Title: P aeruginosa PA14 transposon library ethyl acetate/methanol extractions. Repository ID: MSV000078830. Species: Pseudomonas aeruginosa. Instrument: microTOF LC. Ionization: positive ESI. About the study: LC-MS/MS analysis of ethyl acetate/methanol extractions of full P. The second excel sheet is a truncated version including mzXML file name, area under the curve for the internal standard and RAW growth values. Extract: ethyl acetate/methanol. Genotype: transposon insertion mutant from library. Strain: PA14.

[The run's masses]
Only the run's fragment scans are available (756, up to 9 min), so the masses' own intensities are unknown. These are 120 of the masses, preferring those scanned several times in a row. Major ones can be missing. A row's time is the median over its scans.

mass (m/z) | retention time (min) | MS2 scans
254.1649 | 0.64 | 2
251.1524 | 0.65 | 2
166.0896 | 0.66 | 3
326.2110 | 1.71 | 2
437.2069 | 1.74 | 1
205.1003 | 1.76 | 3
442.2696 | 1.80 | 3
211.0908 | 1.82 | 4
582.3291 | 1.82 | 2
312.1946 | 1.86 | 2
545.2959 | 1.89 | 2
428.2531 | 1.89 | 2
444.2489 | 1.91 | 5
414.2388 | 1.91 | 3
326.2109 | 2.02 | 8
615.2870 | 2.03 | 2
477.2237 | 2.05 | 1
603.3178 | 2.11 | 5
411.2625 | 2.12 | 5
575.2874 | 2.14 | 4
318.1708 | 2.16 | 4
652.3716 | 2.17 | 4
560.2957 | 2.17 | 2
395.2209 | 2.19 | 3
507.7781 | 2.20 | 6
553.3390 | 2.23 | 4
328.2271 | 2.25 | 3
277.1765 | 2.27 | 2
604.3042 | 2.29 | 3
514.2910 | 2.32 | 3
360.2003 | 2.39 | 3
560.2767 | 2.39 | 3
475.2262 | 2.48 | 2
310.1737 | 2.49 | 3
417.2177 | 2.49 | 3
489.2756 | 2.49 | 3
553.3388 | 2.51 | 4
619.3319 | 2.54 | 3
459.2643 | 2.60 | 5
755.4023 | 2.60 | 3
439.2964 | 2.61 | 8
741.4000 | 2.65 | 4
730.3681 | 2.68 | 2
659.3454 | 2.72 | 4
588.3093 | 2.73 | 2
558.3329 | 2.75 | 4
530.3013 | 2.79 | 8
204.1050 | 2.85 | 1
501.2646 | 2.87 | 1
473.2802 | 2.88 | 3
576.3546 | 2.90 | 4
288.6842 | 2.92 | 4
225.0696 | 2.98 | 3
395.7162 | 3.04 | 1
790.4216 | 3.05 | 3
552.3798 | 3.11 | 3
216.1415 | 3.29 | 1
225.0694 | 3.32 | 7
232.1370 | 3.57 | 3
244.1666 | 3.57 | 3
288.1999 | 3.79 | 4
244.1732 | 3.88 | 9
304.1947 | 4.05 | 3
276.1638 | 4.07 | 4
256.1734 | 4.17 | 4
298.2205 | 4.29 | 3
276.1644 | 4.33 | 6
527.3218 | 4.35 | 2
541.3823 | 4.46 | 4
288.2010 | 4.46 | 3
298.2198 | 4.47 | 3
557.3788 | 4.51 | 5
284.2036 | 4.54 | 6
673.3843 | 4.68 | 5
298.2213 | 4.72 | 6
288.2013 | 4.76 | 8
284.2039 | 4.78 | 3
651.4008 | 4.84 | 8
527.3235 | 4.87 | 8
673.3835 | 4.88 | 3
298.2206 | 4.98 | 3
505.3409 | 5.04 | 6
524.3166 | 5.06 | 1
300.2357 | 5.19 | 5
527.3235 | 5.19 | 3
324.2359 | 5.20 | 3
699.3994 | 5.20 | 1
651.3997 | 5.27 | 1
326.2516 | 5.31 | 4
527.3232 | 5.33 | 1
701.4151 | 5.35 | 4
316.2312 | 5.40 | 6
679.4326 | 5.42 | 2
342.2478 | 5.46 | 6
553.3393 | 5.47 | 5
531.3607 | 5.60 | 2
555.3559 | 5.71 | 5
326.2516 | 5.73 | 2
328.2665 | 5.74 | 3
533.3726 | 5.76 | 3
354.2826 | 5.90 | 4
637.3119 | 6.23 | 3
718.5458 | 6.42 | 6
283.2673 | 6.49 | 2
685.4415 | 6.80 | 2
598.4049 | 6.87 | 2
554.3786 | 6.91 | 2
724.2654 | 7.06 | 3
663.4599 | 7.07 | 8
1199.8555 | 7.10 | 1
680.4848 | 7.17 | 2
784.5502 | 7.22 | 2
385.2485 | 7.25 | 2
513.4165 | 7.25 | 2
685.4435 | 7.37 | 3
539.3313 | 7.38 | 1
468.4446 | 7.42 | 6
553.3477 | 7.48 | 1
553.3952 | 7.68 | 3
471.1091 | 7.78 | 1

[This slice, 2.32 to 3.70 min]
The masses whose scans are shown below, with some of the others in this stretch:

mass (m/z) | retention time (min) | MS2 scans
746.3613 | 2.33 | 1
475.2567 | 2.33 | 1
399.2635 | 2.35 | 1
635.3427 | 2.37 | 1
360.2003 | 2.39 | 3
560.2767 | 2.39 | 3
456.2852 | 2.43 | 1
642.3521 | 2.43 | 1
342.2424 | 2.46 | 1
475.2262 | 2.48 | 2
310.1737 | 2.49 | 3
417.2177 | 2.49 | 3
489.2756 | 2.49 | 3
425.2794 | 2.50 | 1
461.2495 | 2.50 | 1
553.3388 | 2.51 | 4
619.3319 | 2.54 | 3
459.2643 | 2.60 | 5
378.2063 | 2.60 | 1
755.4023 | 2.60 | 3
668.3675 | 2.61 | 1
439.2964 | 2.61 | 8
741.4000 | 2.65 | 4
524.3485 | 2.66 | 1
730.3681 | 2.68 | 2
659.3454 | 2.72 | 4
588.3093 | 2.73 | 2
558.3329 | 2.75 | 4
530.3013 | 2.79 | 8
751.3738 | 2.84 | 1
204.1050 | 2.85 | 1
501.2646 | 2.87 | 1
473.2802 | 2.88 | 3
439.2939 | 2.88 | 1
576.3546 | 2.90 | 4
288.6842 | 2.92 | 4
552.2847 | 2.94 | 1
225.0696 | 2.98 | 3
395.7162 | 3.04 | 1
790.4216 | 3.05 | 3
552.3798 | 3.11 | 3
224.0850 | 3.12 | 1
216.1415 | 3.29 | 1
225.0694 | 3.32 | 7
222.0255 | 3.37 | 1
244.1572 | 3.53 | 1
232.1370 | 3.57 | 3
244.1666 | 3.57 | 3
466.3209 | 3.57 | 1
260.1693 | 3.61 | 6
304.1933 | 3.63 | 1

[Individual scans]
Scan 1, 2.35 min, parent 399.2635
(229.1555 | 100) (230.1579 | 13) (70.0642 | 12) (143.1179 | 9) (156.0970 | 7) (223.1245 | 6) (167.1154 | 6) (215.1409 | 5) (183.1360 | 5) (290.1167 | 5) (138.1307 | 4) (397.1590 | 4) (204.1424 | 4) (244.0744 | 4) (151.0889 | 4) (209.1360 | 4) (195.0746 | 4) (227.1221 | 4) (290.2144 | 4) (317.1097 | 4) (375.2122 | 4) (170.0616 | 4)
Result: Fragments: 229.1555 C11H21N2O3+, 143.1179 C7H15N2O+, 70.0642 C4H8N+. Tentative composition C19H35N4O5+. (p = 0.58).
Chance of each structure for C19H34N4O5 [M+H]+: CCC(C)C(NC(=O)C1CCCN1C(=O)C(NC(=O)C(C)N)C(C)C)C(=O)O (0.14); CCC(C)C(NC(=O)C1CCCN1C(=O)C(NC(=O)CN)C(C)CC)C(=O)O (in silico) (0.05); other (0.81)

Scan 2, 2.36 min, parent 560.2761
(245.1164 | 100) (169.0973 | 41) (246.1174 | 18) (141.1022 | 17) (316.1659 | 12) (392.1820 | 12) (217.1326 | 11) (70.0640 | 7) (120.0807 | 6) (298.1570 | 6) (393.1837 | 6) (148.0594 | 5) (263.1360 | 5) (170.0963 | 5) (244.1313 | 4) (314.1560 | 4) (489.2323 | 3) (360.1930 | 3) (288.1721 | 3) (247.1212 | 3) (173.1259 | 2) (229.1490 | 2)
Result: Assigned ions: 245.1164 C15H17O3+, 169.0973 C8H13N2O2+, 141.1022 C7H13N2O+. Likely CC(N)C(=O)N1CCCC1C(=O)NC(Cc1ccccc1)C(=O)N1CCCC1C(=O)NC(CCC(=O)O)C(=O)O or a close isomer (C27H37N5O8, [M+H]+). (p = 0.76) Class: Polypeptides.

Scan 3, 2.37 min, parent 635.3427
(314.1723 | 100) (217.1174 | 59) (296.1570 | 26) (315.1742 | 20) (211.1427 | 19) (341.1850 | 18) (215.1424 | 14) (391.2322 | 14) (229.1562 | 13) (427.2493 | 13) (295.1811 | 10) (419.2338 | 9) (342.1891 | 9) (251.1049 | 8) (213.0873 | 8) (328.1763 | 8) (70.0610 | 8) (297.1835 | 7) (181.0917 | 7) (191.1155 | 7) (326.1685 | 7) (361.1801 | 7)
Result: Likely formula C30H46N6O9 ([M+H]+, ion C30H47N6O9+). This scan alone may not settle the call. (p = 0.70)

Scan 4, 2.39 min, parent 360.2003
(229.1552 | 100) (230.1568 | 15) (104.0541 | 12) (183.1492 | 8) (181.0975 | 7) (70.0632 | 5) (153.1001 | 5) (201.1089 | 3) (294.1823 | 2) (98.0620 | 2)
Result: Tentative composition C16H30N3O4S+. This scan alone may not settle the call. (p = 0.54).
Chance of each structure for C16H29N3O4S [M+H]+: Met-Pro-Ile, CCC(C)C(NC(=O)C1CCCN1C(=O)C(N)CCSC)C(=O)O (0.15); CSCCC(N)C(=O)N1CCC(C(=O)NC(C(=O)O)C(C)C)CC1 (0.09); Met-Pro-Leu, CSCCC(N)C(=O)N1CCCC1C(=O)NC(CC(C)C)C(=O)O (0.05); other (0.71)

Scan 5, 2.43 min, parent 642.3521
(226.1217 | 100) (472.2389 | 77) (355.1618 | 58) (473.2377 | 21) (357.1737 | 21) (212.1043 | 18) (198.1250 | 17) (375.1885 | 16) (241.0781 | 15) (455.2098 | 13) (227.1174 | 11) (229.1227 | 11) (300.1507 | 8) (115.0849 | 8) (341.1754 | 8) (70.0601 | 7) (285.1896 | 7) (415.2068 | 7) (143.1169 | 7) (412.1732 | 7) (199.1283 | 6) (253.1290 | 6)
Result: Tentative composition C28H48N7O10+. This scan alone may not settle the call. (p = 0.70)

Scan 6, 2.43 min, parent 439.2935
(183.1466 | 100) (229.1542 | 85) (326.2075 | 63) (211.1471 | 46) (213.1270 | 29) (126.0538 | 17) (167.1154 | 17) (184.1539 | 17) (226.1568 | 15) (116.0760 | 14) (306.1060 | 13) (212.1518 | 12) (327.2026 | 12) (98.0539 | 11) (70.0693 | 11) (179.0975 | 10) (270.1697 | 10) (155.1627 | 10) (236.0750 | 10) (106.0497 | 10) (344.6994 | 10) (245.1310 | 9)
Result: Assigned product ions: 327.2026 C15H27N4O4+, 229.1542 C11H21N2O3+, 213.1270 C15H17O+, 211.1471 C16H19+, 167.1154 C4H15N4O3+, 126.0538 C6H8NO2+. Tentative composition C22H39N4O5+. (p = 0.55).
Chance of each structure for C22H38N4O5 [M+H]+: CC(C)CC(N)C(=O)N1CCCC1C(=O)N1CCCC1C(=O)NC(CC(C)C)C(=O)O (0.05); CCC(C)C(N)C(=O)N1CCCC1C(=O)N1CCCC1C(=O)NC(C(=O)O)C(C)CC (in silico) (0.04); CCC(C)C(N)C(=O)N1CCCC1C(=O)N1CCCC1C(=O)NC(CC(C)C)C(=O)O (in silico) (0.03); other (0.88)

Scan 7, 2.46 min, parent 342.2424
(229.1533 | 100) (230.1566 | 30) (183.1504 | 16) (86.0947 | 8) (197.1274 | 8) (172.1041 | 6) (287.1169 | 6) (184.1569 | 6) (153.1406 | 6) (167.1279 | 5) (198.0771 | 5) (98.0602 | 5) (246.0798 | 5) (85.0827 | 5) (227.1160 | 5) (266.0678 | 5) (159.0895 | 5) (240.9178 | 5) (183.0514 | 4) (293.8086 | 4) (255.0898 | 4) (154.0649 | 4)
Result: [M+H]+ of C17H31N3O4; a weak lead is diprotin A, CCC(C)C(N)C(=O)N1CCCC1C(=O)NC(C(=O)O)C(C)CC or something close to it. This scan alone may not settle the call. (p = 0.51).
Chance of each structure for C17H31N3O4 [M+H]+: diprotin A, CCC(C)C(N)C(=O)N1CCCC1C(=O)NC(C(=O)O)C(C)CC (0.17); other (0.83)

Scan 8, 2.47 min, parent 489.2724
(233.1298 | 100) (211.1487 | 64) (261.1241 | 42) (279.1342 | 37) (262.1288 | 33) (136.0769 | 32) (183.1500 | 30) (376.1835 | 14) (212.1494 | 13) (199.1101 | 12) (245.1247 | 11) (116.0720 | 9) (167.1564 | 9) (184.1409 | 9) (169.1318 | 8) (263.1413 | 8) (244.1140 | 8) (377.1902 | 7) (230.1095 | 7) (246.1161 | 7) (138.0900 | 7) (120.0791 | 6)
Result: [M+H]+ of C25H36N4O6; a weak lead is CC(C)CC(N)C(=O)N1CCCC1C(=O)NC(Cc1ccc(O)cc1)C(=O)N1CCCC1C(=O)O or something close to it. (p = 0.51). Class: Polypeptides. This scan alone may not settle the call.
Chance of each structure for C25H36N4O6 [M+H]+: CC(C)CC(N)C(=O)N1CCCC1C(=O)NC(Cc1ccc(O)cc1)C(=O)N1CCCC1C(=O)O (0.27); CCC(C)C(N)C(=O)N1CCCC1C(=O)NC(Cc1ccc(O)cc1)C(=O)N1CCCC1C(=O)O (in silico) (0.04); other (0.69)

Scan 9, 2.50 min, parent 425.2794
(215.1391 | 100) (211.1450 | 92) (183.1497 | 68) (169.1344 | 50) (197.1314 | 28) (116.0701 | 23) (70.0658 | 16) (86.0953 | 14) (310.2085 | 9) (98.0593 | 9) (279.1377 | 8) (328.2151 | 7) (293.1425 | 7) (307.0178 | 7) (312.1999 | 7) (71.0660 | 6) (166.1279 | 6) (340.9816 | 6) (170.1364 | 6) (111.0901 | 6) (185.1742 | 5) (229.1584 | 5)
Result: Likely formula C21H36N4O5 ([M+H]+, ion C21H37N4O5+). This scan alone may not settle the call. (p = 0.87).
Chance of each structure for C21H36N4O5 [M+H]+: CC(C)CC(N)C(=O)N1CCCC1C(=O)NC(C(=O)N1CCCC1C(=O)O)C(C)C (in silico) (0.12); CCC(C)C(N)C(=O)N1CCCC1C(=O)NC(C(=O)N1CCCC1C(=O)O)C(C)C (in silico) (0.04); other (0.84)

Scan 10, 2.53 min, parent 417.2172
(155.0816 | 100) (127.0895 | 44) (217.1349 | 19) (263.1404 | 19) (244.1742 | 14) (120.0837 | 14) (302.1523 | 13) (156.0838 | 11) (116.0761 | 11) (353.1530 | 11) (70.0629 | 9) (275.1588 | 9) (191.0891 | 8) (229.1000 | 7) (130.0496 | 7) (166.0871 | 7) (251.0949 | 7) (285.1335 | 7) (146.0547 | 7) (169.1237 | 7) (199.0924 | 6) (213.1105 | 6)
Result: Tentative composition C21H29N4O5+. This scan alone may not settle the call. (p = 0.73).
Chance of each structure for C21H28N4O5 [M+H]+: NC(Cc1ccccc1)C(=O)N1CCCC1C(=O)NCC(=O)N1CCCC1C(=O)O (0.20); NCC(=O)N1CCCC1C(=O)NC(Cc1ccccc1)C(=O)N1CCCC1C(=O)O (in silico) (0.04); other (0.76)

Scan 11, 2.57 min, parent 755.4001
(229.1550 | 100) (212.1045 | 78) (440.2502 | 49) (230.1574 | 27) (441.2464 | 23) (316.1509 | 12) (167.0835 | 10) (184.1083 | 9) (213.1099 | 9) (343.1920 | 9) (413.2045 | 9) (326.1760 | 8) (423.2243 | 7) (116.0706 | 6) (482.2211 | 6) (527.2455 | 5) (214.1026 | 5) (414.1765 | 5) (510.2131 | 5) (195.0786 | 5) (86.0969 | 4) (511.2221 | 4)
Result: Fragments: 229.1550 C11H21N2O3+, 184.1083 C8H14N3O2+, 167.0835 C13H11+, 116.0706 C5H10NO2+. Likely formula C33H54N8O12 ([M+H]+, ion C33H55N8O12+). (p = 0.87)

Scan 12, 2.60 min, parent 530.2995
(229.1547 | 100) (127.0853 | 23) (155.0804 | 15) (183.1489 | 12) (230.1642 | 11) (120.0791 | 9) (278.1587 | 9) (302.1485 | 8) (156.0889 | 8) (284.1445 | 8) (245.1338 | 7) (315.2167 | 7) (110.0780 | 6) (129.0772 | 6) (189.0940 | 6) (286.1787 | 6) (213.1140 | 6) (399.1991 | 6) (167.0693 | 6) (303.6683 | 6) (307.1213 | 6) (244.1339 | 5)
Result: Tentative composition C27H40N5O6+. This scan alone may not settle the call. (p = 0.69).
Chance of each structure for C27H39N5O6 [M+H]+: CCC(C)C(NC(=O)C1CCCN1C(=O)CNC(=O)C1CCCN1C(=O)C(N)Cc1ccccc1)C(=O)O (0.23); CC(C)CC(NC(=O)C1CCCN1C(=O)CNC(=O)C1CCCN1C(=O)C(N)Cc1ccccc1)C(=O)O (in silico) (0.05); other (0.72)

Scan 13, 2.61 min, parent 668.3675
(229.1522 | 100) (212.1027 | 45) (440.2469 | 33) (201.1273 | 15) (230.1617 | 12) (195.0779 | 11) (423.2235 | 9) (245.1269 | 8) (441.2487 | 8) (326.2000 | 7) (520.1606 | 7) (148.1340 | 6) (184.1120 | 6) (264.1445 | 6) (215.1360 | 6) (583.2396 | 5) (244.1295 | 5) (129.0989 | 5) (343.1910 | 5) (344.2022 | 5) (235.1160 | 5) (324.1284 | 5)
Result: Likely formula C30H49N7O10 ([M+H]+, ion C30H50N7O10+). This scan alone may not settle the call. (p = 0.81)

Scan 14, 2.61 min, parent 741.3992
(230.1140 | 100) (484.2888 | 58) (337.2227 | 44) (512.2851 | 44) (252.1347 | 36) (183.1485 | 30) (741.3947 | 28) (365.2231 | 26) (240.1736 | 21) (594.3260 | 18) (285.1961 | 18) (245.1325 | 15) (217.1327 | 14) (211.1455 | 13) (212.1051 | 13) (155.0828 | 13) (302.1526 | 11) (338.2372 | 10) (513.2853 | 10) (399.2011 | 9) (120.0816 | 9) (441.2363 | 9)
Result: Tentative composition C36H53N8O9+. This scan alone may not settle the call. (p = 0.66).
Chance of each structure for C36H52N8O9 [M+H]+: CCC(C)C(NC(=O)C1CCCN1C(=O)CNC(=O)C1CCCN1C(=O)C(N)Cc1ccccc1)C(=O)N1CCCC1C(=O)NC(CC(N)=O)C(=O)O (0.39); other (0.61)

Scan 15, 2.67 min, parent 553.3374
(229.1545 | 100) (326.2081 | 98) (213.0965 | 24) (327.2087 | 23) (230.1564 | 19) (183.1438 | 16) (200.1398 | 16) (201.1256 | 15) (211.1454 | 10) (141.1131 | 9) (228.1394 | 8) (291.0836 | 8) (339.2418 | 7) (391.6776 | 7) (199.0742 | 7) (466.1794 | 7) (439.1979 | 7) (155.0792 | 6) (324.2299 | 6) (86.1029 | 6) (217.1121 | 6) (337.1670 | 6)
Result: Likely formula C26H44N6O7 ([M+H]+, ion C26H45N6O7+). This scan alone may not settle the call. (p = 0.76).
Chance of each structure for C26H44N6O7 [M+H]+: CCC(C)C(NC(=O)C(N)CC(N)=O)C(=O)N1CCCC1C(=O)N1CCCC1C(=O)NC(CC(C)C)C(=O)O (0.25); CCC(C)C(NC(=O)C1CCCN1C(=O)C1CCCN1C(=O)C(NC(=O)C(N)CC(N)=O)C(C)CC)C(=O)O (in silico) (0.07); other (0.68)

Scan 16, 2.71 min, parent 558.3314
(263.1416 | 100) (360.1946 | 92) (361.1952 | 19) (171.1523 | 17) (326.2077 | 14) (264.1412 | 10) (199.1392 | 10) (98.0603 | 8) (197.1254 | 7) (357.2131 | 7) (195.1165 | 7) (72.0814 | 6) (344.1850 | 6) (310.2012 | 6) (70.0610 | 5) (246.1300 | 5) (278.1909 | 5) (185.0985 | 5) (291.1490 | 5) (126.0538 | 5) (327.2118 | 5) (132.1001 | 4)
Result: Likely CC(C)C(N)C(=O)NC(C(=O)N1CCCC1C(=O)N1CCCC1C(=O)NC(Cc1ccccc1)C(=O)O)C(C)C or a close isomer (C29H43N5O6, [M+H]+). (p = 0.75) Class: Polypeptides.

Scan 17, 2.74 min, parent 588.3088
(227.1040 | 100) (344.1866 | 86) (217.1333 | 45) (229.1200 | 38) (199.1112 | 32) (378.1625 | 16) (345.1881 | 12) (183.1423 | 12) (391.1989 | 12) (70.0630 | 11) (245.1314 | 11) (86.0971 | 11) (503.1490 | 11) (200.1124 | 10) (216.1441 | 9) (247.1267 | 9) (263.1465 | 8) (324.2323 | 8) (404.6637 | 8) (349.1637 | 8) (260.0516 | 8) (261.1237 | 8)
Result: Likely formula C29H41N5O8 ([M+H]+, ion C29H42N5O8+). This scan alone may not settle the call. (p = 0.82)

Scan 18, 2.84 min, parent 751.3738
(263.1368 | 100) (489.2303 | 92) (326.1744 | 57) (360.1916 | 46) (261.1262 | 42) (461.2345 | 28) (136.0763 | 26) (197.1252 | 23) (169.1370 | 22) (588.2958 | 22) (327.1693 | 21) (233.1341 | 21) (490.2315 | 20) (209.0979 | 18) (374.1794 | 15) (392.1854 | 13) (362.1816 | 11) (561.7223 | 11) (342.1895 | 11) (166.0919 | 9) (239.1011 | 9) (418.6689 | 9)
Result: [M+H]+ of C38H50N6O10; a weak lead is CC(C)C(NC(=O)C1CCCN1C(=O)C(N)Cc1ccc(O)cc1)C(=O)NC(CCC(=O)O)C(=O)N1CCCC1C(=O)NC(Cc1ccccc1)C(=O)O or something close to it. This scan alone may not settle the call. (p = 0.59)

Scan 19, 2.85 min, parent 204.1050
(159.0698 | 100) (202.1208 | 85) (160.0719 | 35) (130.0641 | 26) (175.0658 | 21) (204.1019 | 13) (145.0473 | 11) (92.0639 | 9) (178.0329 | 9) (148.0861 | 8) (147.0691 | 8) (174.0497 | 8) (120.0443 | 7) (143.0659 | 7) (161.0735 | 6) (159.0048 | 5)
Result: Assigned ions: 130.0641 C9H8N+, 120.0443 C7H6NO+. Tentative composition C12H14NO2+. Some main peaks are unassigned, so the spectrum may be mixed.

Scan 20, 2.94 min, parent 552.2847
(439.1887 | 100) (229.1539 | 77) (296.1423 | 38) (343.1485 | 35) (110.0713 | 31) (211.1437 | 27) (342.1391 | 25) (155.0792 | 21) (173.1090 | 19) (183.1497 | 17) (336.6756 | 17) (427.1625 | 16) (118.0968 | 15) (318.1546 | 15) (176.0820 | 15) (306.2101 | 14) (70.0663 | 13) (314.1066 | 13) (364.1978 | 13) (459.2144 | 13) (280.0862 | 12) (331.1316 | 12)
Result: Tentative composition C27H39N5NaO6+. This ion alone may not settle the call. (p = 0.54)

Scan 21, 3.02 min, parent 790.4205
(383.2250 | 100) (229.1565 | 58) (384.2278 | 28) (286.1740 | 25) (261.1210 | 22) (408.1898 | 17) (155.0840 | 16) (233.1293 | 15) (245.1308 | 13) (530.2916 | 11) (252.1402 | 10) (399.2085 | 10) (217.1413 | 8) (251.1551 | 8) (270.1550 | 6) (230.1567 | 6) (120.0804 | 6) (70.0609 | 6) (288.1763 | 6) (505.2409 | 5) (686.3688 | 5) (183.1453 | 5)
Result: [M+H]+ of C41H55N7O9; a weak lead is CCC(C)C(NC(=O)C1CCCN1C(=O)CNC(=O)C1CCCN1C(=O)C(Cc1ccccc1)NC(=O)C1CCCN1C(=O)C(N)Cc1ccc(O)cc1)C(=O)O or something close to it. This scan alone may not settle the call. (p = 0.50)

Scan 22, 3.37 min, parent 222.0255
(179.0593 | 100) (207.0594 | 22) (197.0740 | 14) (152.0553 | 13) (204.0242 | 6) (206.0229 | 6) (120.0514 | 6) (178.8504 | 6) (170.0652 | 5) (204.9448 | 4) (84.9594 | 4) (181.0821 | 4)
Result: Probably not a sample metabolite as such: calcium adduct ion, CaC9H12NOS+. (p = 0.74)

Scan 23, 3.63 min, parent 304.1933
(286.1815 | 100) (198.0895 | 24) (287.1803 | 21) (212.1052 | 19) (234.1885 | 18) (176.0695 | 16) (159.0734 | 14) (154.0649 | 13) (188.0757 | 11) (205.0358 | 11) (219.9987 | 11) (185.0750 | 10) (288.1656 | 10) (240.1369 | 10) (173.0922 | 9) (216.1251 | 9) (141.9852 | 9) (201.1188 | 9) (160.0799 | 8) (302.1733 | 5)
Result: Neutral losses: H2O to 286.1815. Tentative composition C18H26NO3+. This scan alone may not settle the call. Some main peaks are unassigned, so the spectrum may be mixed.

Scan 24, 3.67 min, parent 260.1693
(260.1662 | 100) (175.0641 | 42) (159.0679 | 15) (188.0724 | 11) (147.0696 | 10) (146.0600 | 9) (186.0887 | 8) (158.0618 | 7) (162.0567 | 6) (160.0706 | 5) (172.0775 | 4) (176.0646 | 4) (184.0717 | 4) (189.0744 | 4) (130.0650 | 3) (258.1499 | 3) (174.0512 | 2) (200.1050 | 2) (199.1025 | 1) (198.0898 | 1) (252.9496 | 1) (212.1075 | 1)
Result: Probably not a sample metabolite as such: calcium adduct ion, CaC15H26N+. This scan alone may not settle the call. (p = 0.68)

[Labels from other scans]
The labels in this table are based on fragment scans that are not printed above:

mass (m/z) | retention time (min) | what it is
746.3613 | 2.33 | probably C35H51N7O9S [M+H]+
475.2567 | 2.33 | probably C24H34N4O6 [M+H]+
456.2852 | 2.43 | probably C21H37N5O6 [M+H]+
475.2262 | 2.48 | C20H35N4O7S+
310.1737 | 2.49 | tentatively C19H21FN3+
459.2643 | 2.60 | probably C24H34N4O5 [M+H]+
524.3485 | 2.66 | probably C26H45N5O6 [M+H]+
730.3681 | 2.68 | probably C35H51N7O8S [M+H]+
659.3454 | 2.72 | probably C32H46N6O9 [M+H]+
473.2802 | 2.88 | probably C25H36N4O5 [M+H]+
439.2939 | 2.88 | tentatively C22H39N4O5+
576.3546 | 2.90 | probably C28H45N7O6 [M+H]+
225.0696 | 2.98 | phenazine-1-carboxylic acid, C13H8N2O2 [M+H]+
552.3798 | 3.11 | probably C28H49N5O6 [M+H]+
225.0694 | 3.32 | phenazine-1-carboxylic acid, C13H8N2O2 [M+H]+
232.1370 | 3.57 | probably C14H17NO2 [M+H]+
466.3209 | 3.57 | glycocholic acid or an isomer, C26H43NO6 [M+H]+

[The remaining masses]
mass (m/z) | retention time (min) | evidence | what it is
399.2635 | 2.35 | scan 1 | tentatively C19H35N4O5+
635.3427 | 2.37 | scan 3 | probably C30H46N6O9 [M+H]+
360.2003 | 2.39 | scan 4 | tentatively C16H30N3O4S+
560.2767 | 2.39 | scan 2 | likely CC(N)C(=O)N1CCCC1C(=O)NC(Cc1ccccc1)C(=O)N1CCCC1C(=O)NC(CCC(=O)O)C(=O)O or an isomer, C27H37N5O8 [M+H]+
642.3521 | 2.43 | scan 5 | tentatively C28H48N7O10+
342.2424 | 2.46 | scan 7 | tentatively diprotin A or an isomer, C17H31N3O4 [M+H]+
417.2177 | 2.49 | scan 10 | tentatively C21H29N4O5+
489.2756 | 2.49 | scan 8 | tentatively CC(C)CC(N)C(=O)N1CCCC1C(=O)NC(Cc1ccc(O)cc1)C(=O)N1CCCC1C(=O)O or an isomer, C25H36N4O6 [M+H]+
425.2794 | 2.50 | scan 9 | probably C21H36N4O5 [M+H]+
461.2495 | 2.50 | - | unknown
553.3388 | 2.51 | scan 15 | probably C26H44N6O7 [M+H]+
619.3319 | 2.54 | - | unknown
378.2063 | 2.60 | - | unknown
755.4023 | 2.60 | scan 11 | probably C33H54N8O12 [M+H]+
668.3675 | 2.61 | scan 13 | probably C30H49N7O10 [M+H]+
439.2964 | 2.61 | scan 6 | tentatively C22H39N4O5+
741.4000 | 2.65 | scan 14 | tentatively C36H53N8O9+
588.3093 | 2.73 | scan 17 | probably C29H41N5O8 [M+H]+
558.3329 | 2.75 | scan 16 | likely CC(C)C(N)C(=O)NC(C(=O)N1CCCC1C(=O)N1CCCC1C(=O)NC(Cc1ccccc1)C(=O)O)C(C)C or an isomer, C29H43N5O6 [M+H]+
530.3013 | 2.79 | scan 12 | tentatively C27H40N5O6+
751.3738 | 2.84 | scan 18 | tentatively CC(C)C(NC(=O)C1CCCN1C(=O)C(N)Cc1ccc(O)cc1)C(=O)NC(CCC(=O)O)C(=O)N1CCCC1C(=O)NC(Cc1ccccc1)C(=O)O or an isomer, C38H50N6O10 [M+H]+
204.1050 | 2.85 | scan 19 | tentatively C12H14NO2+ (the spectrum may be mixed)
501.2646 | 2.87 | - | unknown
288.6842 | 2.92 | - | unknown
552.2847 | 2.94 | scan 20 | tentatively C27H39N5NaO6+
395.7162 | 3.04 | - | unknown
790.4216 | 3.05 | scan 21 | tentatively CCC(C)C(NC(=O)C1CCCN1C(=O)CNC(=O)C1CCCN1C(=O)C(Cc1ccccc1)NC(=O)C1CCCN1C(=O)C(N)Cc1ccc(O)cc1)C(=O)O or an isomer, C41H55N7O9 [M+H]+
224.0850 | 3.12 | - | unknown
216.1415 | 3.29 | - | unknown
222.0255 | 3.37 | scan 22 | probably a calcium adduct ion
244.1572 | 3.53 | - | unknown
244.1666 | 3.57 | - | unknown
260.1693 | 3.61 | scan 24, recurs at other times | probably a calcium adduct ion (perhaps background, or a peak's tail)
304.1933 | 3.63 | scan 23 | tentatively C18H26NO3+ (the spectrum may be mixed)